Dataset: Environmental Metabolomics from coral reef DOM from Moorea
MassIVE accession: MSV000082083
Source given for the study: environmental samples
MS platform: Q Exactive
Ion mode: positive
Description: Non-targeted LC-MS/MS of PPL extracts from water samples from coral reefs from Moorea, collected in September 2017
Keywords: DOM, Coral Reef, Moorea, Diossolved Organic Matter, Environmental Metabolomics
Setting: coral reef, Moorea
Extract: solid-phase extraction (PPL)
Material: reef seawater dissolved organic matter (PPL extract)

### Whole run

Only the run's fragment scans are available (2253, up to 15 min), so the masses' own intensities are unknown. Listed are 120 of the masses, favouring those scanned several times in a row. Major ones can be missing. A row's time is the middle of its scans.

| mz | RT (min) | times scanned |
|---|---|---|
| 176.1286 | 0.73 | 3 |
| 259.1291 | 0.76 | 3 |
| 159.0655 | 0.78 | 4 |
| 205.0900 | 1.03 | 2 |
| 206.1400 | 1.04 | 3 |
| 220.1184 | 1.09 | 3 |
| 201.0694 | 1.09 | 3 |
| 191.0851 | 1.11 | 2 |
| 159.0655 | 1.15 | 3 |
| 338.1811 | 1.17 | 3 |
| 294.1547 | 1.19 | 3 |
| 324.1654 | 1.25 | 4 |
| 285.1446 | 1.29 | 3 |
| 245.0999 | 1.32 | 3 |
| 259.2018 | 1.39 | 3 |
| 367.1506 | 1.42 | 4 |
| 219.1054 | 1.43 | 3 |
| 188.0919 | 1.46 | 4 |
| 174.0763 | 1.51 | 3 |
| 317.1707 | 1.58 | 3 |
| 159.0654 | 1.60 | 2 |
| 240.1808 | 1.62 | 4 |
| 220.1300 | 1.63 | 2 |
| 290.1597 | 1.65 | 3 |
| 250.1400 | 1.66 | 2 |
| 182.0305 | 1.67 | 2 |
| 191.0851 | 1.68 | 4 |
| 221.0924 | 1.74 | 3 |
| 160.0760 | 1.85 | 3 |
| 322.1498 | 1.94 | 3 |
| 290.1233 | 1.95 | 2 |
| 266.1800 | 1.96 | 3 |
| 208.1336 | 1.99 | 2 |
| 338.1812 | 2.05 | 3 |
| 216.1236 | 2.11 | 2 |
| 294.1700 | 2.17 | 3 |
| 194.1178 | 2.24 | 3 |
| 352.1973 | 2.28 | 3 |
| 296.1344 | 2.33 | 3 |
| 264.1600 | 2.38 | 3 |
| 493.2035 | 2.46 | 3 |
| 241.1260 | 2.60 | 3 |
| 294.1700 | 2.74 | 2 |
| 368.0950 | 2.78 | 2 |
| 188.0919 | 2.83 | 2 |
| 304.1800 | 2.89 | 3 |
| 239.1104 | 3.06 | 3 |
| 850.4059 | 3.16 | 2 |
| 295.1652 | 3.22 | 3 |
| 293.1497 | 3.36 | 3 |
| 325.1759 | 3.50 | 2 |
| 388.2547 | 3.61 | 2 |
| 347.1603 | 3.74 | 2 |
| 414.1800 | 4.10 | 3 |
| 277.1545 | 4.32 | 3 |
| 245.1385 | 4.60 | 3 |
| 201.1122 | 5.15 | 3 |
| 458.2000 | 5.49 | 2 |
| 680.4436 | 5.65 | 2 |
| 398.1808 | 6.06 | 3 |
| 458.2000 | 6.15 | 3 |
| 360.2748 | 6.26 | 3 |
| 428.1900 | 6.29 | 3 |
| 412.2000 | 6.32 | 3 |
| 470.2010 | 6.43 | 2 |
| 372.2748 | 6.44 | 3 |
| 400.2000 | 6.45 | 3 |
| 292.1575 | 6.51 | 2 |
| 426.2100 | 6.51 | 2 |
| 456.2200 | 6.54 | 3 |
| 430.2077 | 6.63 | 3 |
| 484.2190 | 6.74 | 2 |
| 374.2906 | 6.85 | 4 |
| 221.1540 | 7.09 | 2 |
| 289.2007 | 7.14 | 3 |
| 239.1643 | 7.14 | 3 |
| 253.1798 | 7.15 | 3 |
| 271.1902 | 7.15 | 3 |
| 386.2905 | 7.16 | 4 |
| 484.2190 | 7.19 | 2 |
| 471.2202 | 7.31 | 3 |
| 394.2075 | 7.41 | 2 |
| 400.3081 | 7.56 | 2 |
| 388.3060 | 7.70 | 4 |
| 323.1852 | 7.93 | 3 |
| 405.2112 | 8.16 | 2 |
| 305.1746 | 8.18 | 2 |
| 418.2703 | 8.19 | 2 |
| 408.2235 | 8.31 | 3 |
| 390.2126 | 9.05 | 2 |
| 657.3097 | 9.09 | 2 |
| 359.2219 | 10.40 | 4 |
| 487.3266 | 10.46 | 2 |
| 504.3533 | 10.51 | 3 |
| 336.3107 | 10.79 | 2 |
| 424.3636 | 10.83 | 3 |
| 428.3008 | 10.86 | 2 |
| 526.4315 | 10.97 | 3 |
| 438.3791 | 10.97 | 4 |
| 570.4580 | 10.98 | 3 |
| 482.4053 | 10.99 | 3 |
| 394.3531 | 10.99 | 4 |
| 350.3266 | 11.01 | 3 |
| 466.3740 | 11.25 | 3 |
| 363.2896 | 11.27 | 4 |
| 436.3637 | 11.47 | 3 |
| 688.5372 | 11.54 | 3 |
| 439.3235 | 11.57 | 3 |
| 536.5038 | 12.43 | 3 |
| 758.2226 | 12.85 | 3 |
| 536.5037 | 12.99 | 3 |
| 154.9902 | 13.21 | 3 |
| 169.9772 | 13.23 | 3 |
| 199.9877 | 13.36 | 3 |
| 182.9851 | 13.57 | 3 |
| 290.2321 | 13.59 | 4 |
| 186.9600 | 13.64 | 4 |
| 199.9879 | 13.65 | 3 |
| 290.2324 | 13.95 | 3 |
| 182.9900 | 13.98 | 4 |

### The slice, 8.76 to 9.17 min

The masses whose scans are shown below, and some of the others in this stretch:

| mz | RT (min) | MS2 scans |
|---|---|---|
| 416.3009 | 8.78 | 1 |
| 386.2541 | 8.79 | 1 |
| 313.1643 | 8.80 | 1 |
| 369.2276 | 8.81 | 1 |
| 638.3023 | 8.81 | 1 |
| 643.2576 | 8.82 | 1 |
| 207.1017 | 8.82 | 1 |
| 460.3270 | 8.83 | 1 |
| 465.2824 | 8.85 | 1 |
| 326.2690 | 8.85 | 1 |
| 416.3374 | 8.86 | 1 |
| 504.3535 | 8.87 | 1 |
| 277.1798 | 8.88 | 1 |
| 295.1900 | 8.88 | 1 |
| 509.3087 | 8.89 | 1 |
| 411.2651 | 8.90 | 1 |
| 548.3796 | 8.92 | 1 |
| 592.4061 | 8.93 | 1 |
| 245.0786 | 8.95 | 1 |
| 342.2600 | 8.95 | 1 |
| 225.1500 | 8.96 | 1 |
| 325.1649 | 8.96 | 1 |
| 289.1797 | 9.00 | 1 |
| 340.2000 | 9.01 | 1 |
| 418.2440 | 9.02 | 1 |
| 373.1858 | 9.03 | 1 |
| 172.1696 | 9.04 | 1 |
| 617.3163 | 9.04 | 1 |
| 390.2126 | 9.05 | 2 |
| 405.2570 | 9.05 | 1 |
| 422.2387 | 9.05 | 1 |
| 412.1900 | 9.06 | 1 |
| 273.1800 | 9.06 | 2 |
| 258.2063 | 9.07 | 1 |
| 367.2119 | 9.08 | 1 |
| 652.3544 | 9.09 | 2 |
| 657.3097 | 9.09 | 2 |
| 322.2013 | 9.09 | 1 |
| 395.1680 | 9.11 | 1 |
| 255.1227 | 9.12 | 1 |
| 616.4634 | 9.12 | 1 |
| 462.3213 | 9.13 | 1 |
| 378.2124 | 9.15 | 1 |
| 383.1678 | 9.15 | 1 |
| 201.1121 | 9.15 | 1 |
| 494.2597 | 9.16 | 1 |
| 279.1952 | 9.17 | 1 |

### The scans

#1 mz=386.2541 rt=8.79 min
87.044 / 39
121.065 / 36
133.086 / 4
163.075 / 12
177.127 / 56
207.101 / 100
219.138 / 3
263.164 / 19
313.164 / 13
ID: [M+NH4]+ of C20H32O6, probably Cc1cc(CCC(=O)OCCOCCOCCO)cc(C(C)(C)C)c1O. Estimated probability 0.80. Class: Benzene and substituted derivatives.
Possible structures for C20H32O6 [M+NH4]+ (probability):
  Cc1cc(CCC(=O)OCCOCCOCCO)cc(C(C)(C)C)c1O: 0.80
  other: 0.20
Peak formulas, by exact mass:
  313.164: C16H25O6+ from *c1cc(CCC(=O)OCCOCCOCCO)cc(C)c1O
  207.101: C12H15O3+
  177.127: C12H17O+ from *Cc1cc(C)c(O)c(C(C)(C)C)c1
  163.075: C10H11O2+
  121.065: C8H9O+
  87.044: C4H7O2+

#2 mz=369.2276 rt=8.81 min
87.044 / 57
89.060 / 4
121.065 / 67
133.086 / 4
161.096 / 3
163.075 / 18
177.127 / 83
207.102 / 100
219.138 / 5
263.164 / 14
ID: Comes out with scan 1, and together they fit one molecule, C20H32O6, as [M+NH4]+ there and [M+H]+ here. [M+H]+ of C20H32O6, probably Cc1cc(CCC(=O)OCCOCCOCCO)cc(C(C)(C)C)c1O. Estimated probability 0.71. Class: Benzene and substituted derivatives.
Possible structures for C20H32O6 [M+H]+ (probability):
  Cc1cc(CCC(=O)OCCOCCOCCO)cc(C(C)(C)C)c1O: 0.71
  other: 0.29
Peak formulas, by exact mass:
  263.164: C16H23O3+ from *CCOC(=O)CCc1cc(C)c(O)c(C(C)(C)C)c1
  219.138: C14H19O2+ from *C(=O)CCc1cc(C)c(O)c(C(C)(C)C)c1
  207.102: C12H15O3+
  177.127: C12H17O+ from *Cc1cc(C)c(O)c(C(C)(C)C)c1
  163.075: C10H11O2+
  121.065: C8H9O+
  87.044: C4H7O2+

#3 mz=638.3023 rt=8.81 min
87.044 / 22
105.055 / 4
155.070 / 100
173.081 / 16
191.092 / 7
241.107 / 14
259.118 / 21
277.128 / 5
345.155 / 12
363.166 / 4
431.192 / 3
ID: [M+NH4]+ of C28H44O15, probably CC(O)CC(=O)OC(C)CC(=O)OC(C)CC(=O)OC(C)CC(=O)OC(C)CC(=O)OC(C)CC(=O)OC(C)CC(=O)O. Estimated probability 0.75. Class: Carboxylic acids and derivatives.
Possible structures for C28H44O15 [M+NH4]+ (probability):
  CC(O)CC(=O)OC(C)CC(=O)OC(C)CC(=O)OC(C)CC(=O)OC(C)CC(=O)OC(C)CC(=O)OC(C)CC(=O)O: 0.75
  other: 0.25
Peak formulas, by exact mass:
  345.155: C16H25O8+
  277.128: C12H21O7+
  259.118: C12H19O6+
  241.107: C12H17O5+
  191.092: C8H15O5+
  173.081: C8H13O4+
  155.070: C8H11O3+
  87.044: C4H7O2+

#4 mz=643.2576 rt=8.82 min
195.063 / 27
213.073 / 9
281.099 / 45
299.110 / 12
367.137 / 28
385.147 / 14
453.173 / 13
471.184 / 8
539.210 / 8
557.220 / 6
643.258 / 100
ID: Comes out with scan 3, and together they fit one molecule, C28H44O15, as [M+NH4]+ there and [M+Na]+ here. [M+Na]+ of C28H44O15, probably CC(O)CC(=O)OC(C)CC(=O)OC(C)CC(=O)OC(C)CC(=O)OC(C)CC(=O)OC(C)CC(=O)OC(C)CC(=O)O. Estimated probability 0.80. Class: Carboxylic acids and derivatives.
Possible structures for C28H44O15 [M+Na]+ (probability):
  CC(O)CC(=O)OC(C)CC(=O)OC(C)CC(=O)OC(C)CC(=O)OC(C)CC(=O)OC(C)CC(=O)OC(C)CC(=O)O: 0.80
  other: 0.20
Peak formulas, by exact mass:
  643.258: C28H44NaO15+ precursor
  557.220: C24H38NaO13+ (C4H6O2 lost)
  539.210: C24H36NaO12+
  471.184: C20H32NaO11+
  453.173: C20H30NaO10+
  385.147: C16H26NaO9+
  367.137: C16H24NaO8+
  299.110: C12H20NaO7+
  281.099: C12H18NaO6+
  213.073: C8H14NaO5+
  195.063: C8H12NaO4+

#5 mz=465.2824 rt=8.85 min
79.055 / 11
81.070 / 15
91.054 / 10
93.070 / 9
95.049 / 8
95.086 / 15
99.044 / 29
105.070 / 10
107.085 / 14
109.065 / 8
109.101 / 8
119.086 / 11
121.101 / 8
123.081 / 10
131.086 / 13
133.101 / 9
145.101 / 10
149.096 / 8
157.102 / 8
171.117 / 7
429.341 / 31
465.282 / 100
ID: C24H42NaO7+; most likely C24H42O7 as [M+Na]+. No structure assigned. Another ion of the same compound would help confirm this. Estimated probability 0.85.
Peak formulas, by exact mass:
  465.282: C24H42NaO7+ precursor
  171.117: C13H15+
  157.102: C12H13+
  149.096: C10H13O+
  145.101: C11H13+
  133.101: C10H13+
  131.086: C10H11+
  123.081: C8H11O+
  121.101: C9H13+
  119.086: C9H11+
  109.101: C8H13+
  109.065: C7H9O+
  107.085: C8H11+
  105.070: C8H9+
  99.044: C5H7O2+
  95.086: C7H11+
  95.049: C6H7O+
  93.070: C7H9+
  91.054: C7H7+
  81.070: C6H9+
  79.055: C6H7+

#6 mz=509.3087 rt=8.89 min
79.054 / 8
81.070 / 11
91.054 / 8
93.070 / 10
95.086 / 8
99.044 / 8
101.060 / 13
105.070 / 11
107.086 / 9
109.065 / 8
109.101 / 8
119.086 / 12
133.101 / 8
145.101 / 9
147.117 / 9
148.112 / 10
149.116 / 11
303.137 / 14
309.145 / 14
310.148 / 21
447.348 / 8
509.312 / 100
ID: C26H46NaO8+; most likely C26H46O8 as [M+Na]+. No structure assigned. Another ion of the same compound would help confirm this. Estimated probability 0.76.
Peak formulas, by exact mass:
  509.312: C26H46NaO8+ precursor
  147.117: C11H15+
  145.101: C11H13+
  133.101: C10H13+
  119.086: C9H11+
  109.101: C8H13+
  109.065: C7H9O+
  107.086: C8H11+
  105.070: C8H9+
  101.060: C5H9O2+
  99.044: C5H7O2+
  95.086: C7H11+
  93.070: C7H9+
  91.054: C7H7+
  81.070: C6H9+
  79.054: C6H7+

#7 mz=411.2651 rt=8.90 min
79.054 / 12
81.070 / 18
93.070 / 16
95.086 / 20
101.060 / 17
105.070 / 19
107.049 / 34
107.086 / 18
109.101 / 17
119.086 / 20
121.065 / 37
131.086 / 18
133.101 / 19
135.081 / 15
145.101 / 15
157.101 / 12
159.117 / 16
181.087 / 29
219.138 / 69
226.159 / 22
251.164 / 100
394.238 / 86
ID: Tentative composition C25H35N2O3+. Estimated probability 0.72.
Peak formulas, by exact mass:
  394.238: C25H32NO3+ (NH3 lost)
  251.164: C15H23O3+
  226.159: C16H20N+
  219.138: C14H19O2+
  181.087: C10H13O3+
  159.117: C12H15+
  157.101: C12H13+
  145.101: C11H13+
  135.081: C9H11O+
  133.101: C10H13+
  131.086: C10H11+
  121.065: C8H9O+
  119.086: C9H11+
  109.101: C8H13+
  107.086: C8H11+
  107.049: C7H7O+
  105.070: C8H9+
  101.060: C5H9O2+
  95.086: C7H11+
  93.070: C7H9+
  81.070: C6H9+
  79.054: C6H7+

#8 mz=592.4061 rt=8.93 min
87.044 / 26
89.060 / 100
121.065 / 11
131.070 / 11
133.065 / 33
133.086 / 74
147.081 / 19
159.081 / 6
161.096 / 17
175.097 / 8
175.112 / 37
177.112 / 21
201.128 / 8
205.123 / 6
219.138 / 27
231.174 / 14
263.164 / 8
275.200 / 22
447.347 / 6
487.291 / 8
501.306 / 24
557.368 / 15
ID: C30H58NO10+; most likely C30H54O10 as [M+NH4]+. No structure assigned. Estimated probability 0.97.
Peak formulas, by exact mass:
  557.368: C30H53O9+ (H2O + NH3 lost)
  447.347: C28H47O4+
  275.200: C18H27O2+
  263.164: C16H23O3+
  231.174: C16H23O+
  219.138: C14H19O2+
  205.123: C13H17O2+
  201.128: C14H17O+
  177.112: C8H17O4+
  175.112: C12H15O+
  175.097: C8H15O4+
  161.096: C11H13O+
  159.081: C11H11O+
  147.081: C10H11O+
  133.086: C6H13O3+
  133.065: C9H9O+
  131.070: C6H11O3+
  121.065: C8H9O+
  89.060: C4H9O2+
  87.044: C4H7O2+

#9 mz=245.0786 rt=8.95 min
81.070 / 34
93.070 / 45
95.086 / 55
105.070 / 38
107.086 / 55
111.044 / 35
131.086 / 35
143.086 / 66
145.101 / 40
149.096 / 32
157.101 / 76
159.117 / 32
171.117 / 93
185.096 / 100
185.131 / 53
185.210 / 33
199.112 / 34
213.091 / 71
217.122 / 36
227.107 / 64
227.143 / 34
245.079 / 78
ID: Tentative composition C12H14NaO4+. Estimated probability 0.85.
Peak formulas, by exact mass:
  245.079: C12H14NaO4+ precursor
  149.096: C10H13O+ (C2HNaO3 lost)
  143.086: C11H11+
  131.086: C10H11+
  111.044: C6H7O2+
  107.086: C8H11+
  105.070: C8H9+
  95.086: C7H11+
  93.070: C7H9+
  81.070: C6H9+

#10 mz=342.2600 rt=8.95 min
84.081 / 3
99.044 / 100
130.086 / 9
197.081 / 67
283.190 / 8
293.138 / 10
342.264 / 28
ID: By mass alone: 130.086 C6H12NO2+, 99.044 C5H7O2+. Formula: undetermined. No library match.

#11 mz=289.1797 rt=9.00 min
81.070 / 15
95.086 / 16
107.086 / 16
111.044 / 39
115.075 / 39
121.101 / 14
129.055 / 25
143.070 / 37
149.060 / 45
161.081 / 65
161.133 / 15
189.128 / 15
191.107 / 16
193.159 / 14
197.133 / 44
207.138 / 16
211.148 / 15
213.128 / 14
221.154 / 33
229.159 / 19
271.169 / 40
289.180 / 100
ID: Tentative composition C18H25O3+. Estimated probability 0.90.
Peak formulas, by exact mass:
  289.180: C18H25O3+ precursor
  271.169: C18H23O2+ (H2O lost)
  229.159: C16H21O+ (C2H4O2 lost)
  221.154: C14H21O2+ (C4H4O lost)
  213.128: C15H17O+ (C3H8O2 lost)
  211.148: C16H19+ (C2H6O3 lost)
  207.138: C13H19O2+ (C5H6O lost)
  197.133: C15H17+ (C3H8O3 lost)
  193.159: C13H21O+ (C5H4O2 lost)
  191.107: C12H15O2+ (C6H10O lost)
  189.128: C13H17O+
  161.133: C12H17+
  149.060: C9H9O2+
  143.070: C7H11O3+
  129.055: C6H9O3+
  121.101: C9H13+
  115.075: C6H11O2+
  111.044: C6H7O2+
  107.086: C8H11+
  95.086: C7H11+
  81.070: C6H9+

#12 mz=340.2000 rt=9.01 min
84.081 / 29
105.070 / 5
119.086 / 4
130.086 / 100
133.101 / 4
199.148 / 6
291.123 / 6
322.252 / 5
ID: By mass alone: 130.086 C6H12NO2+, 105.070 C8H9+, 84.081 C5H10N+. Possible markers: 84.081 (lysine or pipecolate immonium). Formula: undetermined. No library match.

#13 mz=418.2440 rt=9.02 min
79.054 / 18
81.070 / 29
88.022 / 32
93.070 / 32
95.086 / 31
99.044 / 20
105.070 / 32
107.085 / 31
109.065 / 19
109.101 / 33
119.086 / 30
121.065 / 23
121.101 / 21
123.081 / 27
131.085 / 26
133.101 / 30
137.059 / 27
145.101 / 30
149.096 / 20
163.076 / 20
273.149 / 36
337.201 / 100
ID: C20H36NO8+; most likely C20H32O8 as [M+NH4]+. No structure assigned. This scan alone may not settle the call. Estimated probability 0.86.
Peak formulas, by exact mass:
  337.201: C19H29O5+
  273.149: C17H21O3+
  163.076: C10H11O2+
  149.096: C10H13O+
  145.101: C11H13+
  137.059: C8H9O2+
  133.101: C10H13+
  131.085: C10H11+
  123.081: C8H11O+
  121.101: C9H13+
  121.065: C8H9O+
  119.086: C9H11+
  109.101: C8H13+
  109.065: C7H9O+
  107.085: C8H11+
  105.070: C8H9+
  99.044: C5H7O2+
  95.086: C7H11+
  93.070: C7H9+
  81.070: C6H9+
  79.054: C6H7+

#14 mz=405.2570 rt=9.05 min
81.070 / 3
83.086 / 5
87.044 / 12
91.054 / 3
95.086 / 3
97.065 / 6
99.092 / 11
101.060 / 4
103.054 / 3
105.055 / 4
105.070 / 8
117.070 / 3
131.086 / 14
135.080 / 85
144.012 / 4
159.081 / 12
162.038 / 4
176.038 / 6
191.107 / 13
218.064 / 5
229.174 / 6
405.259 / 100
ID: Candidate ion formulas, none certain: C23H37N2O2S+, score 0.70. The first would be C23H36N2O2S as [M+H]+. If C23H37N2O2S+: fragment formulas: 229.174 C12H25N2S+, 218.064 C12H12NOS+, 191.107 C12H15O2+, 162.038 C9H8NS+, 159.081 C11H11O+, 144.012 C5H6NO2S+, 135.080 C9H11O+, 131.086 C10H11+, 117.070 C9H9+, 105.070 C8H9+, 103.054 C8H7+, 101.060 C5H9O2+, 99.092 C5H11N2+, 97.065 C6H9O+, 87.044 C4H7O2+, 83.086 C6H11+. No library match.

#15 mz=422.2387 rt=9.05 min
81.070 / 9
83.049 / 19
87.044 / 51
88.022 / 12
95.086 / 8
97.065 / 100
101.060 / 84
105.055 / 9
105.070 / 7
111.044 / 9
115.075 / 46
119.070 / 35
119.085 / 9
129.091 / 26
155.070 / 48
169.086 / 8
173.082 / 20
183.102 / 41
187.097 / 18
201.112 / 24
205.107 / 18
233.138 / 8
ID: C19H36NO9+; most likely C19H32O9 as [M+NH4]+. No structure assigned. This scan alone may not settle the call. Estimated probability 0.86.
Peak formulas, by exact mass:
  233.138: C11H21O5+
  205.107: C9H17O5+
  201.112: C10H17O4+
  187.097: C9H15O4+
  183.102: C10H15O3+
  173.082: C8H13O4+
  169.086: C9H13O3+
  155.070: C8H11O3+
  129.091: C7H13O2+
  119.085: C9H11+
  119.070: C5H11O3+
  115.075: C6H11O2+
  111.044: C6H7O2+
  105.070: C8H9+
  105.055: C4H9O3+
  101.060: C5H9O2+
  97.065: C6H9O+
  95.086: C7H11+
  87.044: C4H7O2+
  83.049: C5H7O+
  81.070: C6H9+

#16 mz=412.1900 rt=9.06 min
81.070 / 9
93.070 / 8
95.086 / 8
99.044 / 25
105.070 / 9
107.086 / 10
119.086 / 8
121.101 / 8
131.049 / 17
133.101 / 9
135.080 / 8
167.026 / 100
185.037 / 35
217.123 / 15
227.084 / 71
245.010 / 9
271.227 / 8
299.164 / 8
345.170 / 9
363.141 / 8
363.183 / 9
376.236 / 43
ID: C21H31ClNO5+; most likely C21H27ClO5 as [M+NH4]+. No structure assigned. This scan alone may not settle the call. Estimated probability 0.71.
Peak formulas, by exact mass:
  299.164: C19H23O3+
  227.084: C12H16ClO2+
  217.123: C14H17O2+
  185.037: C9H10ClO2+
  167.026: C9H8ClO+
  135.080: C9H11O+
  133.101: C10H13+
  131.049: C9H7O+
  121.101: C9H13+
  119.086: C9H11+
  107.086: C8H11+
  105.070: C8H9+
  99.044: C5H7O2+
  95.086: C7H11+
  93.070: C7H9+
  81.070: C6H9+

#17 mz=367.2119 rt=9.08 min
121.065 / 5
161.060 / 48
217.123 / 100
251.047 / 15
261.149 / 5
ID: C20H31O6+; most likely C20H30O6 as [M+H]+. No structure assigned. Estimated probability 0.73.
Peak formulas, by exact mass:
  261.149: C16H21O3+
  217.123: C14H17O2+
  161.060: C10H9O2+
  121.065: C8H9O+

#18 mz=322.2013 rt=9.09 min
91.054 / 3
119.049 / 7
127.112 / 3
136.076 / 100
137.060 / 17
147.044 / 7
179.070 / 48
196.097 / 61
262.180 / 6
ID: Tentatively methyl (2S)-3-(4-hydroxyphenyl)-2-(octanoylamino)propanoate, CCCCCCCC(=O)NC(Cc1ccc(O)cc1)C(=O)OC or a related isomer (C18H27NO4, [M+H]+). Estimated probability 0.52. Class: Carboxylic acids and derivatives.
Possible structures for C18H27NO4 [M+H]+ (probability):
  methyl (2S)-3-(4-hydroxyphenyl)-2-(octanoylamino)propanoate, CCCCCCCC(=O)NC(Cc1ccc(O)cc1)C(=O)OC: 0.29
  other: 0.71
Peak formulas, by exact mass:
  262.180: C16H24NO2+ (C2H4O2 lost)
  196.097: C10H14NO3+
  179.070: C10H11O3+
  147.044: C9H7O2+
  137.060: C8H9O2+
  136.076: C8H10NO+
  119.049: C8H7O+

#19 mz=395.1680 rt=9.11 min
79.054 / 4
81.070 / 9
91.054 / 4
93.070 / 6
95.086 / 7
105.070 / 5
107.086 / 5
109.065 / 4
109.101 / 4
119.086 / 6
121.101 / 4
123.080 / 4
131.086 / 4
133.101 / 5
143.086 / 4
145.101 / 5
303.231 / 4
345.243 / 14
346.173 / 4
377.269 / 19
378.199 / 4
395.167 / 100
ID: C18H28NaO8+; most likely C18H28O8 as [M+Na]+. No structure assigned. Another ion of the same compound would help confirm this. Estimated probability 0.92.
Peak formulas, by exact mass:
  395.167: C18H28NaO8+ precursor
  145.101: C11H13+
  143.086: C11H11+
  133.101: C10H13+
  131.086: C10H11+
  123.080: C8H11O+
  121.101: C9H13+
  119.086: C9H11+
  109.101: C8H13+
  109.065: C7H9O+
  107.086: C8H11+
  105.070: C8H9+
  95.086: C7H11+
  93.070: C7H9+
  91.054: C7H7+
  81.070: C6H9+
  79.054: C6H7+

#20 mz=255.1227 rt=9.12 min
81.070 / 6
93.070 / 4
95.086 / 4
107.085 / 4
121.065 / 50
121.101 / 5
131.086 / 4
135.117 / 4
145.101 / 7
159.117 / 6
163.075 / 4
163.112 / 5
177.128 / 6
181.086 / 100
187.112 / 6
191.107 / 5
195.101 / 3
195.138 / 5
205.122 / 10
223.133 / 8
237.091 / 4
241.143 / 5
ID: C13H19O5+; most likely C13H18O5 as [M+H]+. No structure assigned. Estimated probability 0.86.
Possible structures for C13H18O5 [M+H]+ (probability):
  COC(=O)CCc1cc(C)c(CCC(=O)OC)o1: 0.16
  other: 0.84
Peak formulas, by exact mass:
  191.107: C12H15O2+ (CH2O2 + H2O lost)
  181.086: C10H13O3+ (C3H6O2 lost)
  177.128: C12H17O+ (CH2O4 lost)
  163.112: C11H15O+ (C2H4O4 lost)
  159.117: C12H15+ (CH4O5 lost)
  145.101: C11H13+
  135.117: C10H15+
  121.101: C9H13+
  121.065: C8H9O+
  107.085: C8H11+
  93.070: C7H9+
  81.070: C6H9+

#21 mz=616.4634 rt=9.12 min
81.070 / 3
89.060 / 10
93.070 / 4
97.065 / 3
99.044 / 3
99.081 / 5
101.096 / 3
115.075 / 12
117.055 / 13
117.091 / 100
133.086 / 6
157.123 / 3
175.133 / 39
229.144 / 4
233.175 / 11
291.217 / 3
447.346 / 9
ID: Likely PPG (10), CC(O)COC(C)COC(C)COC(C)COC(C)COC(C)COC(C)COC(C)COC(C)COC(C)CO or a close isomer (C30H62O11, [M+NH4]+). Estimated probability 0.87. Class: Organooxygen compounds.
Possible structures for C30H62O11 [M+NH4]+ (probability):
  PPG (10), CC(O)COC(C)COC(C)COC(C)COC(C)COC(C)COC(C)COC(C)COC(C)COC(C)CO: 0.46
  CC(O)COC(C)COC(C)COC(C)COC(C)COCC(C)OCC(C)OCC(C)OCC(C)OCC(C)O: 0.05
  other: 0.49
Peak formulas, by exact mass:
  233.175: C12H25O4+
  175.133: C9H19O3+
  133.086: C6H13O3+
  117.091: C6H13O2+
  117.055: C5H9O3+
  115.075: C6H11O2+
  99.081: C6H11O+
  93.070: C7H9+
  89.060: C4H9O2+

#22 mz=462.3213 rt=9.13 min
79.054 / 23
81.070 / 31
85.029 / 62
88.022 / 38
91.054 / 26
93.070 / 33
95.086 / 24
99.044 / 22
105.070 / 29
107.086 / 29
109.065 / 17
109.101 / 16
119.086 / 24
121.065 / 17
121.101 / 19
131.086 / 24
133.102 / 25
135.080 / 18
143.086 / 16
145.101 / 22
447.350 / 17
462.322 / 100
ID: Tentative composition C27H44NO5+. Estimated probability 0.67.
Peak formulas, by exact mass:
  462.322: C27H44NO5+ precursor
  145.101: C11H13+
  143.086: C11H11+
  135.080: C9H11O+
  133.102: C10H13+
  131.086: C10H11+
  121.101: C9H13+
  121.065: C8H9O+
  119.086: C9H11+
  109.101: C8H13+
  109.065: C7H9O+
  107.086: C8H11+
  105.070: C8H9+
  99.044: C5H7O2+
  95.086: C7H11+
  93.070: C7H9+
  91.054: C7H7+
  85.029: C4H5O2+
  81.070: C6H9+
  79.054: C6H7+

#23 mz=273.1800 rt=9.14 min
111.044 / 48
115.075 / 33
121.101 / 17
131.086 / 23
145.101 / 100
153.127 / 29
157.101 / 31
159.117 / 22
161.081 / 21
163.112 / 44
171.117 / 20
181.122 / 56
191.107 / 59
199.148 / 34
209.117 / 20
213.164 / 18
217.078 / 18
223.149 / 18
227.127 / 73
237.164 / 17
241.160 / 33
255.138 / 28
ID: By mass alone: 161.081 C7H13O4+, 153.127 C10H17O+, 121.101 C9H13+, 115.075 C6H11O2+, 111.044 C6H7O2+. Candidate ion formulas, none certain: C13H25N2O4+, score 0.09. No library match.

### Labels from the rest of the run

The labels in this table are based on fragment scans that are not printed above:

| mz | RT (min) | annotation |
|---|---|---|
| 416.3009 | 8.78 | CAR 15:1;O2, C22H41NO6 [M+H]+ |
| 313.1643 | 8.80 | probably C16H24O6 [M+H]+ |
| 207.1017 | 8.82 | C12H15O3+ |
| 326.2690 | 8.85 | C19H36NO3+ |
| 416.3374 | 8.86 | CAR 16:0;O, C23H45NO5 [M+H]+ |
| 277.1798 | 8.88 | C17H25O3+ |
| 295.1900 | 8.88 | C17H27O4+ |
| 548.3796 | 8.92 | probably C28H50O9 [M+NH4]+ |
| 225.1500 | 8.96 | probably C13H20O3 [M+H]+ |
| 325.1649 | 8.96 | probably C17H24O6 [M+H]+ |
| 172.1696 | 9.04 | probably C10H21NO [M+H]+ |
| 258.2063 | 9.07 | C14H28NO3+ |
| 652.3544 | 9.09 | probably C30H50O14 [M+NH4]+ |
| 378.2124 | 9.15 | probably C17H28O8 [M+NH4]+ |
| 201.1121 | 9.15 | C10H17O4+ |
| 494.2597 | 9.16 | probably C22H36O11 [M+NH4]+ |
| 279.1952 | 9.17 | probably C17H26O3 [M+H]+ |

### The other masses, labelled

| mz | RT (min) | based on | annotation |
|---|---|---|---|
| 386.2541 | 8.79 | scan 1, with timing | probably [M+NH4]+ of the molecule that gives 369.2276 (likely Cc1cc(CCC(=O)OCCOCCOCCO)cc(C(C)(C)C)c1O), usually a lab contaminant |
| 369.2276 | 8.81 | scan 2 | likely Cc1cc(CCC(=O)OCCOCCOCCO)cc(C(C)(C)C)c1O, C20H32O6 [M+H]+, usually a lab contaminant |
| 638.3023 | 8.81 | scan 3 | likely CC(O)CC(=O)OC(C)CC(=O)OC(C)CC(=O)OC(C)CC(=O)OC(C)CC(=O)OC(C)CC(=O)OC(C)CC(=O)O, C28H44O15 [M+NH4]+, usually a lab contaminant |
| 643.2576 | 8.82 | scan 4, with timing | probably [M+Na]+ of the molecule that gives 638.3023 (C28H44O15), usually a lab contaminant |
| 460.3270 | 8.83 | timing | probably [M+NH4]+ of the molecule that gives 465.2824 (C24H42O7) |
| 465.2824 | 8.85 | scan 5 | probably C24H42O7 [M+Na]+ |
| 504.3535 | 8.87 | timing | probably [M+NH4]+ of the molecule that gives 509.3087 (C26H46O8) |
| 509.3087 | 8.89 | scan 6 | probably C26H46O8 [M+Na]+ |
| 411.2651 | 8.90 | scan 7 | tentatively C25H35N2O3+ |
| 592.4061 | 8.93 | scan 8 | probably C30H54O10 [M+NH4]+ |
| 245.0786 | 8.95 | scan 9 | tentatively C12H14NaO4+ |
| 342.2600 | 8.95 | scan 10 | unknown |
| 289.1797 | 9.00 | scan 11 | tentatively C18H25O3+ |
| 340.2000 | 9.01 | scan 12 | unknown |
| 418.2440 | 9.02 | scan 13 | probably C20H32O8 [M+NH4]+ |
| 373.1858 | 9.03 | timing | probably [M+H]+ of the molecule that gives 395.1680 (C18H28O8) |
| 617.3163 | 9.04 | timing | probably [M+H-H2O]+ of the molecule that gives 652.3544 (C30H50O14) |
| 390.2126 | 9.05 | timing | probably [M+NH4]+ of the molecule that gives 395.1680 (C18H28O8) |
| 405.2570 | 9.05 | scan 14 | unknown |
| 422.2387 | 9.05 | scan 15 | probably C19H32O9 [M+NH4]+ |
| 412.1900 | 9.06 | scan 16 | probably C21H27ClO5 [M+NH4]+ |
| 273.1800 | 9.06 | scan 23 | unknown |
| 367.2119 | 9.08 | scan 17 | probably C20H30O6 [M+H]+ |
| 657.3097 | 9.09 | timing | probably [M+Na]+ of the molecule that gives 652.3544 (C30H50O14) |
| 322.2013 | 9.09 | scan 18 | tentatively methyl (2S)-3-(4-hydroxyphenyl)-2-(octanoylamino)propanoate or an isomer, C18H27NO4 [M+H]+ |
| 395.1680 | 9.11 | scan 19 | probably C18H28O8 [M+Na]+ |
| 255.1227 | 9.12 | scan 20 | probably C13H18O5 [M+H]+ |
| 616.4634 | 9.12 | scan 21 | likely PPG (10) or an isomer, C30H62O11 [M+NH4]+, usually a lab contaminant |
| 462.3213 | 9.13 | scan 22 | tentatively C27H44NO5+ |
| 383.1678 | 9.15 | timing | probably [M+Na]+ of the molecule that gives 378.2124 (C17H28O8) |

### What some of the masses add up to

- At 8.81 min, 2 masses probably come from one molecule, likely Cc1cc(CCC(=O)OCCOCCOCCO)cc(C(C)(C)C)c1O (C20H32O6), usually a lab contaminant: 369.2276 [M+H]+ and 386.2541 [M+NH4]+.
- At 8.81 min, 2 masses probably come from one molecule, likely CC(O)CC(=O)OC(C)CC(=O)OC(C)CC(=O)OC(C)CC(=O)OC(C)CC(=O)OC(C)CC(=O)OC(C)CC(=O)O (C28H44O15), usually a lab contaminant: 638.3023 [M+NH4]+ and 643.2576 [M+Na]+.
- At 8.85 min, 2 masses probably come from one molecule, C24H42O7: 465.2824 [M+Na]+ and 460.3270 [M+NH4]+.
- At 8.89 min, 2 masses probably come from one molecule, C26H46O8: 509.3087 [M+Na]+ and 504.3535 [M+NH4]+.
- At 9.09 min, 3 masses probably come from one molecule, C30H50O14: 652.3544 [M+NH4]+, 657.3097 [M+Na]+ and 617.3163 [M+H-H2O]+.
- At 9.11 min, 3 masses probably come from one molecule, C18H28O8: 395.1680 [M+Na]+, 373.1858 [M+H]+ and 390.2126 [M+NH4]+.
- At 9.15 min, 2 masses probably come from one molecule, C17H28O8: 378.2124 [M+NH4]+ and 383.1678 [M+Na]+.